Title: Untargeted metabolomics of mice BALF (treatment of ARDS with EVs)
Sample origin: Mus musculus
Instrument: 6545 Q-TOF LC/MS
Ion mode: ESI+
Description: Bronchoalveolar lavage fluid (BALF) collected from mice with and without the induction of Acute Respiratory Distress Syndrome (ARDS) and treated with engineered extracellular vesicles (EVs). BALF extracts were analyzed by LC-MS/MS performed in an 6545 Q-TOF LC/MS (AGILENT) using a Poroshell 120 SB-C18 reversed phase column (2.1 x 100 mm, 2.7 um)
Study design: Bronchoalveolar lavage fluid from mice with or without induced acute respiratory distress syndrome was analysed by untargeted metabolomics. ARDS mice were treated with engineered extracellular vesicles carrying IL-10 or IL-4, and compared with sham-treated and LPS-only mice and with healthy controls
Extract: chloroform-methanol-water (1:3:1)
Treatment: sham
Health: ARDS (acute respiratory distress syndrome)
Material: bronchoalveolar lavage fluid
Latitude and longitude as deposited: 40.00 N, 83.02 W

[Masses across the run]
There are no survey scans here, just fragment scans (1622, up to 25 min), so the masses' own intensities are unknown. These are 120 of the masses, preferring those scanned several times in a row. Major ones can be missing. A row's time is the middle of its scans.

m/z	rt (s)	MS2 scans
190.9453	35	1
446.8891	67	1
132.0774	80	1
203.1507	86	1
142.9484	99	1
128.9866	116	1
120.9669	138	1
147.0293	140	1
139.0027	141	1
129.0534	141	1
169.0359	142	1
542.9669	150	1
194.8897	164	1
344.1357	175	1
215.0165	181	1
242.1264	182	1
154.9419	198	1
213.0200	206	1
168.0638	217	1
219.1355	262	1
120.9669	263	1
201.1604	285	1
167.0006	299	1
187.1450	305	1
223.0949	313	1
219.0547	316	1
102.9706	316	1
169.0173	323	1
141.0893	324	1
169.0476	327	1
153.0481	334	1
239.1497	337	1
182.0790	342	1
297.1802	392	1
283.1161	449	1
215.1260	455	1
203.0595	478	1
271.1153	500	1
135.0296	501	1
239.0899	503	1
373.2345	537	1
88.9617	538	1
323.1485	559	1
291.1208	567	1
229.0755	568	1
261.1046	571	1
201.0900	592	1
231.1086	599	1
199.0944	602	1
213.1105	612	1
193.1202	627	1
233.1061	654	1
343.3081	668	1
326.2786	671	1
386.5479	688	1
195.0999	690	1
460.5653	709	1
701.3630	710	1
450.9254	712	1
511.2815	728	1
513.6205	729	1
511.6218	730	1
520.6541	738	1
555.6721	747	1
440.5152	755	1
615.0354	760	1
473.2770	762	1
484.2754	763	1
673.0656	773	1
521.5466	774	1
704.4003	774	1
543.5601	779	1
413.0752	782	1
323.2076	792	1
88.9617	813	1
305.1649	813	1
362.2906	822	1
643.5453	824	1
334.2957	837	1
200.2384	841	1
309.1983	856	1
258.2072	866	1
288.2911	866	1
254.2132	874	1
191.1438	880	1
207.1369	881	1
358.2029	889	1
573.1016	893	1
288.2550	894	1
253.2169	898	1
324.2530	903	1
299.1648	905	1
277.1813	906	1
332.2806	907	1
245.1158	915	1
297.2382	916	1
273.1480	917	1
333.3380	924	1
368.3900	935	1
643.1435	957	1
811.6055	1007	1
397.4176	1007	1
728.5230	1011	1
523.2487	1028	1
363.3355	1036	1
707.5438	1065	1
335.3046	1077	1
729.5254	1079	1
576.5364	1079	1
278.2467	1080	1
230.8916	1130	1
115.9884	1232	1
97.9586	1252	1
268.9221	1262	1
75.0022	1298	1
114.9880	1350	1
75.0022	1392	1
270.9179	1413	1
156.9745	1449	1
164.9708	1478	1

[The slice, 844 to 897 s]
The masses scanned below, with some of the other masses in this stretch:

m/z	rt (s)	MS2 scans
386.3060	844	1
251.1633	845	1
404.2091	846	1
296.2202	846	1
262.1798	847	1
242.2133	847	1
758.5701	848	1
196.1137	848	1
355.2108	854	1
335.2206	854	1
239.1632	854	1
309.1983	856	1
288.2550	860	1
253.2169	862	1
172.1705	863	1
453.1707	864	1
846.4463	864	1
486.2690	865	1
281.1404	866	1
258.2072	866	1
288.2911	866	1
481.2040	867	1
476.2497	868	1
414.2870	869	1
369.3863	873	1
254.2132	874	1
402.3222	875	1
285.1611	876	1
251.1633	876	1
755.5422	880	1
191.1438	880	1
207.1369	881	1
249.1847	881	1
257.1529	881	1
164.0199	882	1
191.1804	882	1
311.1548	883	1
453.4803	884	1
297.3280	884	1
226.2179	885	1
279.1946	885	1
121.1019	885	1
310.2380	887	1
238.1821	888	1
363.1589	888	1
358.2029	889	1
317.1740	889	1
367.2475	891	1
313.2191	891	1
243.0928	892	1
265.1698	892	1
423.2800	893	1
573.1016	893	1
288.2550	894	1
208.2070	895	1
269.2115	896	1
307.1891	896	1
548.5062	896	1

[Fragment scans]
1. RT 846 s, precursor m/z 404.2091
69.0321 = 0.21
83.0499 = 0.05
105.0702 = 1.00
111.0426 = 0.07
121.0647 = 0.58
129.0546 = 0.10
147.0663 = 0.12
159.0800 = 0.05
Ion C22H30NO6+, likely [M+NH4]+ of C22H26O6; structure open. Estimated probability 0.95.
Fragment ions:
- 83.0499 C5H7O+
- 105.0702 C8H9+
- 121.0647 C8H9O+
- 129.0546 C6H9O3+
- 147.0663 C6H11O4+
- 159.0800 C11H11O+
Possible structures for C22H26O6 [M+NH4]+ (probability):
- 0.28 Cc1ccc(C2OC3COC(c4ccc(C)cc4)OC3C(C(O)CO)O2)cc1
- 0.09 Cc1ccc(C2OCC(C(O)C(O)C3COC(c4ccc(C)cc4)O3)O2)cc1
- 0.04 Cc1ccccc1C1OC2COC(c3ccccc3C)OC2C(C(O)CO)O1
- 0.03 Cc1ccc(C2OCC(C3OC(c4ccc(C)cc4)OC3C(O)CO)O2)cc1
- 0.56 not listed

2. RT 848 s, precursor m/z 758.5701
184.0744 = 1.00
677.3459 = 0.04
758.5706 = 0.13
Lipid: PC 34:2 (C42H80NO8P, [M+H]+).

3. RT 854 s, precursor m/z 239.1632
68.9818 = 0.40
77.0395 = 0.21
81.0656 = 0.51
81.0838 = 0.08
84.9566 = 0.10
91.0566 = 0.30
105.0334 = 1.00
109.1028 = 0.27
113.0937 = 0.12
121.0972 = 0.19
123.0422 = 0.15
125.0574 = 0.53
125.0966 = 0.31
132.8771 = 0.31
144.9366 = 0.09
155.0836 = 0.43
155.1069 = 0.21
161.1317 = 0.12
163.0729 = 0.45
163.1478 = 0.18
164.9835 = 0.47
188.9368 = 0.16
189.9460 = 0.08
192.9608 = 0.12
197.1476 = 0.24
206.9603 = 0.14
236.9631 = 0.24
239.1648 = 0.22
Best ion formula, uncertain: C14H23O3+. This spectrum alone may not be enough to confirm it. Much of the strong signal is not assigned to this ion.

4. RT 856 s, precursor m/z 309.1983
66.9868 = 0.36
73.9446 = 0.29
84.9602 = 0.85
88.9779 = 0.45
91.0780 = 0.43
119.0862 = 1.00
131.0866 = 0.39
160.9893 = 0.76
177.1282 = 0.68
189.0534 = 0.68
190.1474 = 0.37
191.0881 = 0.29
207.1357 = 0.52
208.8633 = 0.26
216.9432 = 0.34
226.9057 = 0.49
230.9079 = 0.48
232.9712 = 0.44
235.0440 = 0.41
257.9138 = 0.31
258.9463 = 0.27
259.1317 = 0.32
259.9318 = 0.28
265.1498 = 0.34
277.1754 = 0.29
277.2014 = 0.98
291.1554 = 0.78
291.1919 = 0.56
Not annotated.

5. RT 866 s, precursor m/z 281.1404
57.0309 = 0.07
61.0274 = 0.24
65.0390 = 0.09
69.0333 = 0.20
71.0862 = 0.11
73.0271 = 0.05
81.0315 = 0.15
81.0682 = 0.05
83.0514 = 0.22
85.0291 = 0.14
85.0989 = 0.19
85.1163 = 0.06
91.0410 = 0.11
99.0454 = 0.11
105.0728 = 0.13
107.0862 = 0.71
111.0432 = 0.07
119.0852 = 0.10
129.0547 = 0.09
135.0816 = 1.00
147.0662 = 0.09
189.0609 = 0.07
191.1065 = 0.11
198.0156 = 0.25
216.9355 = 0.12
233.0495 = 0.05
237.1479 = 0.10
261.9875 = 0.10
Ion C15H21O5+, likely [M+H]+ of C15H20O5; structure open. Estimated probability 0.73.
Fragment ions:
- 61.0274 C2H5O2+
- 65.0390 C5H5+
- 69.0333 C4H5O+
- 71.0862 C5H11+
- 85.0291 C4H5O2+
- 107.0862 C8H11+
- 111.0432 C6H7O2+
- 119.0852 C9H11+
- 129.0547 C6H9O3+
- 135.0816 C9H11O+
- 147.0662 C6H11O4+
- 191.1065 C12H15O2+ loss of C3H6O3
- 237.1479 C14H21O3+ loss of CO2

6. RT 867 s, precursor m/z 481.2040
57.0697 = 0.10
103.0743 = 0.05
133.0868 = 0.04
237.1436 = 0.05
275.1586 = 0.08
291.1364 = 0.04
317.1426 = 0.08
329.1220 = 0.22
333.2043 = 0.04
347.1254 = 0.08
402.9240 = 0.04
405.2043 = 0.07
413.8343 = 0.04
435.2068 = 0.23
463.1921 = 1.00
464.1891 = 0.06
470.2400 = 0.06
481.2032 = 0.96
Losses from the precursor: H2O to 463.1921.

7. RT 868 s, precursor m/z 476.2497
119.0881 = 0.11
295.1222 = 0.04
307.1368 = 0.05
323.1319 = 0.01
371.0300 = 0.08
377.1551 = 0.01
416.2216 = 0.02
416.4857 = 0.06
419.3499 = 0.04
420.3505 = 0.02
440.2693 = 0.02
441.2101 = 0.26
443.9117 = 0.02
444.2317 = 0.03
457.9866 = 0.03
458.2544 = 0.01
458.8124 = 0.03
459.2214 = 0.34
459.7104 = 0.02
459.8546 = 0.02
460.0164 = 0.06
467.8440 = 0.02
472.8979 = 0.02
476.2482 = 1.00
Tentative formulas, best first: C26H38NO5S+, score 0.24. Losses from the precursor: NH3 to 459.2214, H2O + NH3 to 441.2101.

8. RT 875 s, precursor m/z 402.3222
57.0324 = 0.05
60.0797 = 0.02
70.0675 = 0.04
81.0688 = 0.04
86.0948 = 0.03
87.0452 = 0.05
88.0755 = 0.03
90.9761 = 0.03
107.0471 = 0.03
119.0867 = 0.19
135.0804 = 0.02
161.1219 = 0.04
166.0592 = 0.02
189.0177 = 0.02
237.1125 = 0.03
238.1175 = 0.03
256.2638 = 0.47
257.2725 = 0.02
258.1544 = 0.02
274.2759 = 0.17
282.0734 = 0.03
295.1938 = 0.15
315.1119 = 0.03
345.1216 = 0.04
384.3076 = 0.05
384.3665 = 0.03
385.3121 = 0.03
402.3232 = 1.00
Losses from the precursor: C6H10O4 to 256.2638.

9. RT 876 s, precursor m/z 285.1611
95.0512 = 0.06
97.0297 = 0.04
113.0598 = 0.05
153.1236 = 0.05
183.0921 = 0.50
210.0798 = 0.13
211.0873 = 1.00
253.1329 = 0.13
Ion C17H21N2O2+, likely [M+H]+ of C17H20N2O2; structure open. Estimated probability 0.95.
Fragment ions:
- 113.0598 C6H9O2+
- 183.0921 C12H11N2+
- 210.0798 C13H10N2O+•
- 211.0873 C13H11N2O+ loss of C4H10O
- 253.1329 C16H17N2O+ loss of CH4O

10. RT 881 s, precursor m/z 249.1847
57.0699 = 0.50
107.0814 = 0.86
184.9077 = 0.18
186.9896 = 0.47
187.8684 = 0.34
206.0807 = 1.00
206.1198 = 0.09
Not annotated.

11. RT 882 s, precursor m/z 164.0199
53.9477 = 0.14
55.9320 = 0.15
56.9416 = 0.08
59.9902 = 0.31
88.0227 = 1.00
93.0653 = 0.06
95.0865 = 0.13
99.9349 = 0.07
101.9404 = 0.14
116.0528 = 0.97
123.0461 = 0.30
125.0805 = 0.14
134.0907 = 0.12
Tentative formulas, best first: C5H10NOS2+, score 0.25.

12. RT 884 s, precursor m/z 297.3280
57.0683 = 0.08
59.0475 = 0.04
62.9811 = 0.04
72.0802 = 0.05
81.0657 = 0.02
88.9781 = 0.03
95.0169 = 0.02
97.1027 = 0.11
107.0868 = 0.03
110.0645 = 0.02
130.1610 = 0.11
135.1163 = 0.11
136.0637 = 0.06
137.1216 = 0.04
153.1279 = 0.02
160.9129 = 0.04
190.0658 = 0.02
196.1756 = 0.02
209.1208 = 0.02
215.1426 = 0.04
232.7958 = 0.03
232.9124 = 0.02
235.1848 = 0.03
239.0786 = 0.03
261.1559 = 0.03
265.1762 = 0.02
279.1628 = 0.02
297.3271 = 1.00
No confident match or formula.

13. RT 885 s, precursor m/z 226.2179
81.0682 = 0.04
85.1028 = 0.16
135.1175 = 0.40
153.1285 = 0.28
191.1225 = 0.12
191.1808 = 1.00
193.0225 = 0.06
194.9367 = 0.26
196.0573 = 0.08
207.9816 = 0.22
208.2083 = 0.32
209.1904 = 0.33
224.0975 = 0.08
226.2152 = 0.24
Best ion formula, uncertain: C14H28NO+. Estimated probability 0.89.
Fragment ions:
- 153.1285 C10H17O+ loss of C4H11N
- 191.1808 C14H23+ loss of H2O + NH3
- 209.1904 C14H25O+ loss of NH3
- 226.2152 C14H28NO+ (precursor)

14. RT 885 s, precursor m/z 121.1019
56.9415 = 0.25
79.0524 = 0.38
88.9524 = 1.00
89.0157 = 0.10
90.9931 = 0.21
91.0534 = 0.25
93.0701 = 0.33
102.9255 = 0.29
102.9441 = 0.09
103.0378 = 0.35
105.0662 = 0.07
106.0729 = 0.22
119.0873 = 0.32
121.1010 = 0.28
Best ion formula, uncertain: C9H13+. Much of the strong signal is not assigned to this ion.

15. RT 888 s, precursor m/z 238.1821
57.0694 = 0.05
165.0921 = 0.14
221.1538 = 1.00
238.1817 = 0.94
Ion formula C14H24NO2+; adduct and structure open. Estimated probability 0.99.
Fragment ions:
- 57.0694 C4H9+
- 165.0921 C10H13O2+ loss of C4H11N
- 221.1538 C14H21O2+ loss of NH3
- 238.1817 C14H24NO2+ (precursor)

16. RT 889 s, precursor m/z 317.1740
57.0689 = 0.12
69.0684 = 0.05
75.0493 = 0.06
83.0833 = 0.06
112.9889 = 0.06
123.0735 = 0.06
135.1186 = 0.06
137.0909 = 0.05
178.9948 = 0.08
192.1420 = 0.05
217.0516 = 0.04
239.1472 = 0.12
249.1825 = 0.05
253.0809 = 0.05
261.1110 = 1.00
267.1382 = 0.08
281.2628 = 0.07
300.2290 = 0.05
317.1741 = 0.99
Best ion formula, uncertain: C17H26NaO4+. Estimated probability 0.61.
Fragment ions:
- 57.0689 C4H9+
- 261.1110 C13H18NaO4+ loss of C4H8
- 317.1741 C17H26NaO4+ (precursor)

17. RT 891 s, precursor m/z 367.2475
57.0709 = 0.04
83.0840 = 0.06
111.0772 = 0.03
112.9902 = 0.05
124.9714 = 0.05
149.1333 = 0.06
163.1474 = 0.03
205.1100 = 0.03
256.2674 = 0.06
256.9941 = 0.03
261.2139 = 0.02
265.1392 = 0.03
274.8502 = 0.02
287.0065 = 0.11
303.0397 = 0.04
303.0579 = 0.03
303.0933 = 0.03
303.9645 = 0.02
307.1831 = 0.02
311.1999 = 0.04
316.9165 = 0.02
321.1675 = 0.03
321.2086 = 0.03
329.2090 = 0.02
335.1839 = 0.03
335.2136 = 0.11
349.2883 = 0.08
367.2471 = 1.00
Not annotated.

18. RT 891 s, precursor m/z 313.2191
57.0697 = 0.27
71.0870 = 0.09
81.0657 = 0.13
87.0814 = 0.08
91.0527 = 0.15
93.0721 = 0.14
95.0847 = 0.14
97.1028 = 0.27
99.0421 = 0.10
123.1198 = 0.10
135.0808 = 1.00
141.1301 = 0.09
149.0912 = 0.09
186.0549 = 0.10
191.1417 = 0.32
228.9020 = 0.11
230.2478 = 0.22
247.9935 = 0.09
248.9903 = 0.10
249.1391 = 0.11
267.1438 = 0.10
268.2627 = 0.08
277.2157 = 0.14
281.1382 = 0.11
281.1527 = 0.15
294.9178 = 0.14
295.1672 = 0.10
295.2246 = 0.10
Tentative formulas, best first: C21H29O2+, score 0.24.

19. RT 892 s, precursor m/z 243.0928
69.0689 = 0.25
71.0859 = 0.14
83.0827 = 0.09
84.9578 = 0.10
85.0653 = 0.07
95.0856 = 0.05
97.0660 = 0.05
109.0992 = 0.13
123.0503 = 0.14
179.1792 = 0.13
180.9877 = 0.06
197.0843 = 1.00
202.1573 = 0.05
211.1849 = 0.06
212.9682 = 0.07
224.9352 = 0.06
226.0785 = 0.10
Tentative formulas, best first: C9H15N4O2S+, score 0.09.

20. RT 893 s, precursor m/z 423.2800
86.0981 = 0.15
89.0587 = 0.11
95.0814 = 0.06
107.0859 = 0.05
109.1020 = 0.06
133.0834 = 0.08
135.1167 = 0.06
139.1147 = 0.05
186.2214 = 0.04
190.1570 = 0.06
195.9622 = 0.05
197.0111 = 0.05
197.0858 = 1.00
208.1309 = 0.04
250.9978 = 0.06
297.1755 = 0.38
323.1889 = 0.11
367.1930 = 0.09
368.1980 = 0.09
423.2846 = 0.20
No confident match or formula.

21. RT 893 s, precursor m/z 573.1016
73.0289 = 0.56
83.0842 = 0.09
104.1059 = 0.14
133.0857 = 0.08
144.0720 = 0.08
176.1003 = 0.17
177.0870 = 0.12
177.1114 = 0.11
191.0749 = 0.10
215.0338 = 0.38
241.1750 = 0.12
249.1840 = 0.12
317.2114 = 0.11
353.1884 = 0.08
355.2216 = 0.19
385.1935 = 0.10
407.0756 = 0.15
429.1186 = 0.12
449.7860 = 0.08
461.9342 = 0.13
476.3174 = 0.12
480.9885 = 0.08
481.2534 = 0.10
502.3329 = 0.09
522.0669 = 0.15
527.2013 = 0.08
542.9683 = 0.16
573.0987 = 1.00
Not annotated.

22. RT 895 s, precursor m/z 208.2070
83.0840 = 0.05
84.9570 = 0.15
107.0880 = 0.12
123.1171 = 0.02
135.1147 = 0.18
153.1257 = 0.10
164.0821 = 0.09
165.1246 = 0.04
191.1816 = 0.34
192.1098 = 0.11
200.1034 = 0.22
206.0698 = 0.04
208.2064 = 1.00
Ion formula C14H26N+; adduct and structure open.

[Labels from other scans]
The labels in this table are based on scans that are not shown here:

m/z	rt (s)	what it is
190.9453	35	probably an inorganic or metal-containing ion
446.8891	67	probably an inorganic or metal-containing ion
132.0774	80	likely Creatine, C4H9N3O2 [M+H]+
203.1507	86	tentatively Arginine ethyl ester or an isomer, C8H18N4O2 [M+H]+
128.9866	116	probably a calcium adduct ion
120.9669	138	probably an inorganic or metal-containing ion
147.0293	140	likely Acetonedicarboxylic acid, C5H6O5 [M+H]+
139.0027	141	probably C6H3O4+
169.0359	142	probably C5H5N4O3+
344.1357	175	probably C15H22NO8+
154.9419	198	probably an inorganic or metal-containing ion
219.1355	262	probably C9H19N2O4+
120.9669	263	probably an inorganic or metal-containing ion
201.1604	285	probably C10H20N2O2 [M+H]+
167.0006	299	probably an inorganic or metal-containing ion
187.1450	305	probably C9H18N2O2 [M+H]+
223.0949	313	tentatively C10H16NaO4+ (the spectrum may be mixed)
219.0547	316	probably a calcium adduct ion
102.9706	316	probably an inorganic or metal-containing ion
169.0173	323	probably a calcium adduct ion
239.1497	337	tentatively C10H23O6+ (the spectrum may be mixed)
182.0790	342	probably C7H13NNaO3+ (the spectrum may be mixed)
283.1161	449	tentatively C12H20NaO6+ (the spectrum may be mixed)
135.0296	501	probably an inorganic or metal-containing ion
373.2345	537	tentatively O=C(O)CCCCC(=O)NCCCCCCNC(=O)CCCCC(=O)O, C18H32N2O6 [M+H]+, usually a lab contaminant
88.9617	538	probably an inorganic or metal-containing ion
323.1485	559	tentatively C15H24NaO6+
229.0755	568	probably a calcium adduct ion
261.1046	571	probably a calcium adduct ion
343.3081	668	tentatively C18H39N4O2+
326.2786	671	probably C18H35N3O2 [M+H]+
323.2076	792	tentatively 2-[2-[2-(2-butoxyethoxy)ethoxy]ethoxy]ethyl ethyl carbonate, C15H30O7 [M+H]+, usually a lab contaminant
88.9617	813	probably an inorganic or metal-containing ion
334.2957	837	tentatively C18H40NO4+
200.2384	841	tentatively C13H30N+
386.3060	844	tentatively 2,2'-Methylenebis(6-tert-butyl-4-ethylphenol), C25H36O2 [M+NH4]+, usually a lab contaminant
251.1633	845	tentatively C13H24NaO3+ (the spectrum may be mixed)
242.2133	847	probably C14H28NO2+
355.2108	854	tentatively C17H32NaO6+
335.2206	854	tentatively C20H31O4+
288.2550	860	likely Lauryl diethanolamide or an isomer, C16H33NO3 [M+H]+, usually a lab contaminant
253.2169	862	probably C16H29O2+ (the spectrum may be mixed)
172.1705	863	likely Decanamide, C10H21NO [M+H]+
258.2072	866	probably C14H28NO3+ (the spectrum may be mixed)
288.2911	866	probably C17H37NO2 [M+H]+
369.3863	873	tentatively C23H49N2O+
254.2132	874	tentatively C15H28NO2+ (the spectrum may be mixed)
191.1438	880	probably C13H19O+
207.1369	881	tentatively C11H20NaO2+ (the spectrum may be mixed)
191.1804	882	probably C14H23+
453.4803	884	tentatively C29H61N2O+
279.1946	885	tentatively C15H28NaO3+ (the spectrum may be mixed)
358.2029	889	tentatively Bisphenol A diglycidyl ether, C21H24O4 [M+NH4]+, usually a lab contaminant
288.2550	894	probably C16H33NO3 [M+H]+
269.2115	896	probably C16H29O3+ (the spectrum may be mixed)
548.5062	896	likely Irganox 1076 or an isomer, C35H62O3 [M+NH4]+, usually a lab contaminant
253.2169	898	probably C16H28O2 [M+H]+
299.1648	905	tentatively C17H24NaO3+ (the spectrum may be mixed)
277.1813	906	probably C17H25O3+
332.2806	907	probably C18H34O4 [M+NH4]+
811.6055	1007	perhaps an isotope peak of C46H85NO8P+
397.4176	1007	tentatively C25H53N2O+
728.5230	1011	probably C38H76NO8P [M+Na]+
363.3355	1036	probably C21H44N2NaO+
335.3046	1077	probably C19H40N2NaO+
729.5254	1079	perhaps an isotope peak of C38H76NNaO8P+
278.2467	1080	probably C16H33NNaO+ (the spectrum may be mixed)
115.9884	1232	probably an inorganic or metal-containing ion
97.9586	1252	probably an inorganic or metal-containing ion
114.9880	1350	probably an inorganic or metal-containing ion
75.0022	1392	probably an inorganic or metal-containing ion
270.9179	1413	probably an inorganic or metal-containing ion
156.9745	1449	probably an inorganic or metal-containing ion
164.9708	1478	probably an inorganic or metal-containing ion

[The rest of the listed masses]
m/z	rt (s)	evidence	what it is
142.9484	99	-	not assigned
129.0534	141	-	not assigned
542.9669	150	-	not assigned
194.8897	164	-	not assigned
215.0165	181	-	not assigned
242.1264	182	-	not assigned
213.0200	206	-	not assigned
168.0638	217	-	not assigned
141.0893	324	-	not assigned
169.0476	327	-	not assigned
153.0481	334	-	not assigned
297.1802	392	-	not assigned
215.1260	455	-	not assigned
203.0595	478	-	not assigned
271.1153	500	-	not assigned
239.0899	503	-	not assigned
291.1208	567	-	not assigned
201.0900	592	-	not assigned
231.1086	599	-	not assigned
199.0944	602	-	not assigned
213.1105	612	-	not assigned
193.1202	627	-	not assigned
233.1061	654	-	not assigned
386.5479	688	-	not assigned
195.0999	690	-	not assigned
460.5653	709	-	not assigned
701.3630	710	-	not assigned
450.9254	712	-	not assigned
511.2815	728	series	probably a PEG-type polymer or detergent, in a series 44.026 Da apart in neutral mass
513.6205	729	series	probably a PEG-type polymer or detergent, in a series 44.026 Da apart in neutral mass
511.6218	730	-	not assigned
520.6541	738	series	probably a PEG-type polymer or detergent, in a series 44.026 Da apart in neutral mass
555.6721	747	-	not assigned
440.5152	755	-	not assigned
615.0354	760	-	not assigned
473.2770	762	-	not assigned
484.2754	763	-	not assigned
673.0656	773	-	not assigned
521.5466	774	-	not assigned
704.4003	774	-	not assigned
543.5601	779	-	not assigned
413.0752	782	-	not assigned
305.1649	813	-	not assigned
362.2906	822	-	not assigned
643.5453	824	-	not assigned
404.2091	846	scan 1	probably C22H26O6 [M+NH4]+
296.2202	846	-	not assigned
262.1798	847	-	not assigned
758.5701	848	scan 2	PC 34:2, C42H80NO8P [M+H]+
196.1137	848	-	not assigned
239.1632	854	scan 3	tentatively C14H23O3+ (the spectrum may be mixed)
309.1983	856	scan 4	not assigned
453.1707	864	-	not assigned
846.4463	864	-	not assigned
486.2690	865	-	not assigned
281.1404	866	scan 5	probably C15H20O5 [M+H]+
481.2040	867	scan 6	not assigned
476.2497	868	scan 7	not assigned
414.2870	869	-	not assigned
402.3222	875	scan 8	not assigned
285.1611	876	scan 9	probably C17H20N2O2 [M+H]+
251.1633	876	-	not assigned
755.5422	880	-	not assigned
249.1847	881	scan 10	not assigned
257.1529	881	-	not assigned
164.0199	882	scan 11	not assigned
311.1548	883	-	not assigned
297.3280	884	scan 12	not assigned
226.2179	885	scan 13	tentatively C14H28NO+
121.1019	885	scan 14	tentatively C9H13+ (the spectrum may be mixed)
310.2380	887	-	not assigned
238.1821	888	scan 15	C14H24NO2+
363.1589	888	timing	probably [M+Na]+ of the molecule that gives 358.2029 (tentatively Bisphenol A diglycidyl ether), usually a lab contaminant
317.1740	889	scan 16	tentatively C17H26NaO4+
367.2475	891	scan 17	not assigned
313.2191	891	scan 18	not assigned
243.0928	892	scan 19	not assigned
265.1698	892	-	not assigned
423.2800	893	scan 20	not assigned
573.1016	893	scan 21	not assigned
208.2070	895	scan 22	probably C14H26N+
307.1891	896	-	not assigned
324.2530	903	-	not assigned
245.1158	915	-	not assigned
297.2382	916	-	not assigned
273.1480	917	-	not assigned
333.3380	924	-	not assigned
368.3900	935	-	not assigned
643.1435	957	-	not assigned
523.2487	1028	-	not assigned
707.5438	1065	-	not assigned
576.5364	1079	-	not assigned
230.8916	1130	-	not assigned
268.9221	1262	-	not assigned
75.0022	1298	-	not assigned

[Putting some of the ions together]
- At 889 s, 2 masses probably come from one molecule, tentatively Bisphenol A diglycidyl ether (C21H24O4), usually a lab contaminant: 358.2029 [M+NH4]+ and 363.1589 [M+Na]+.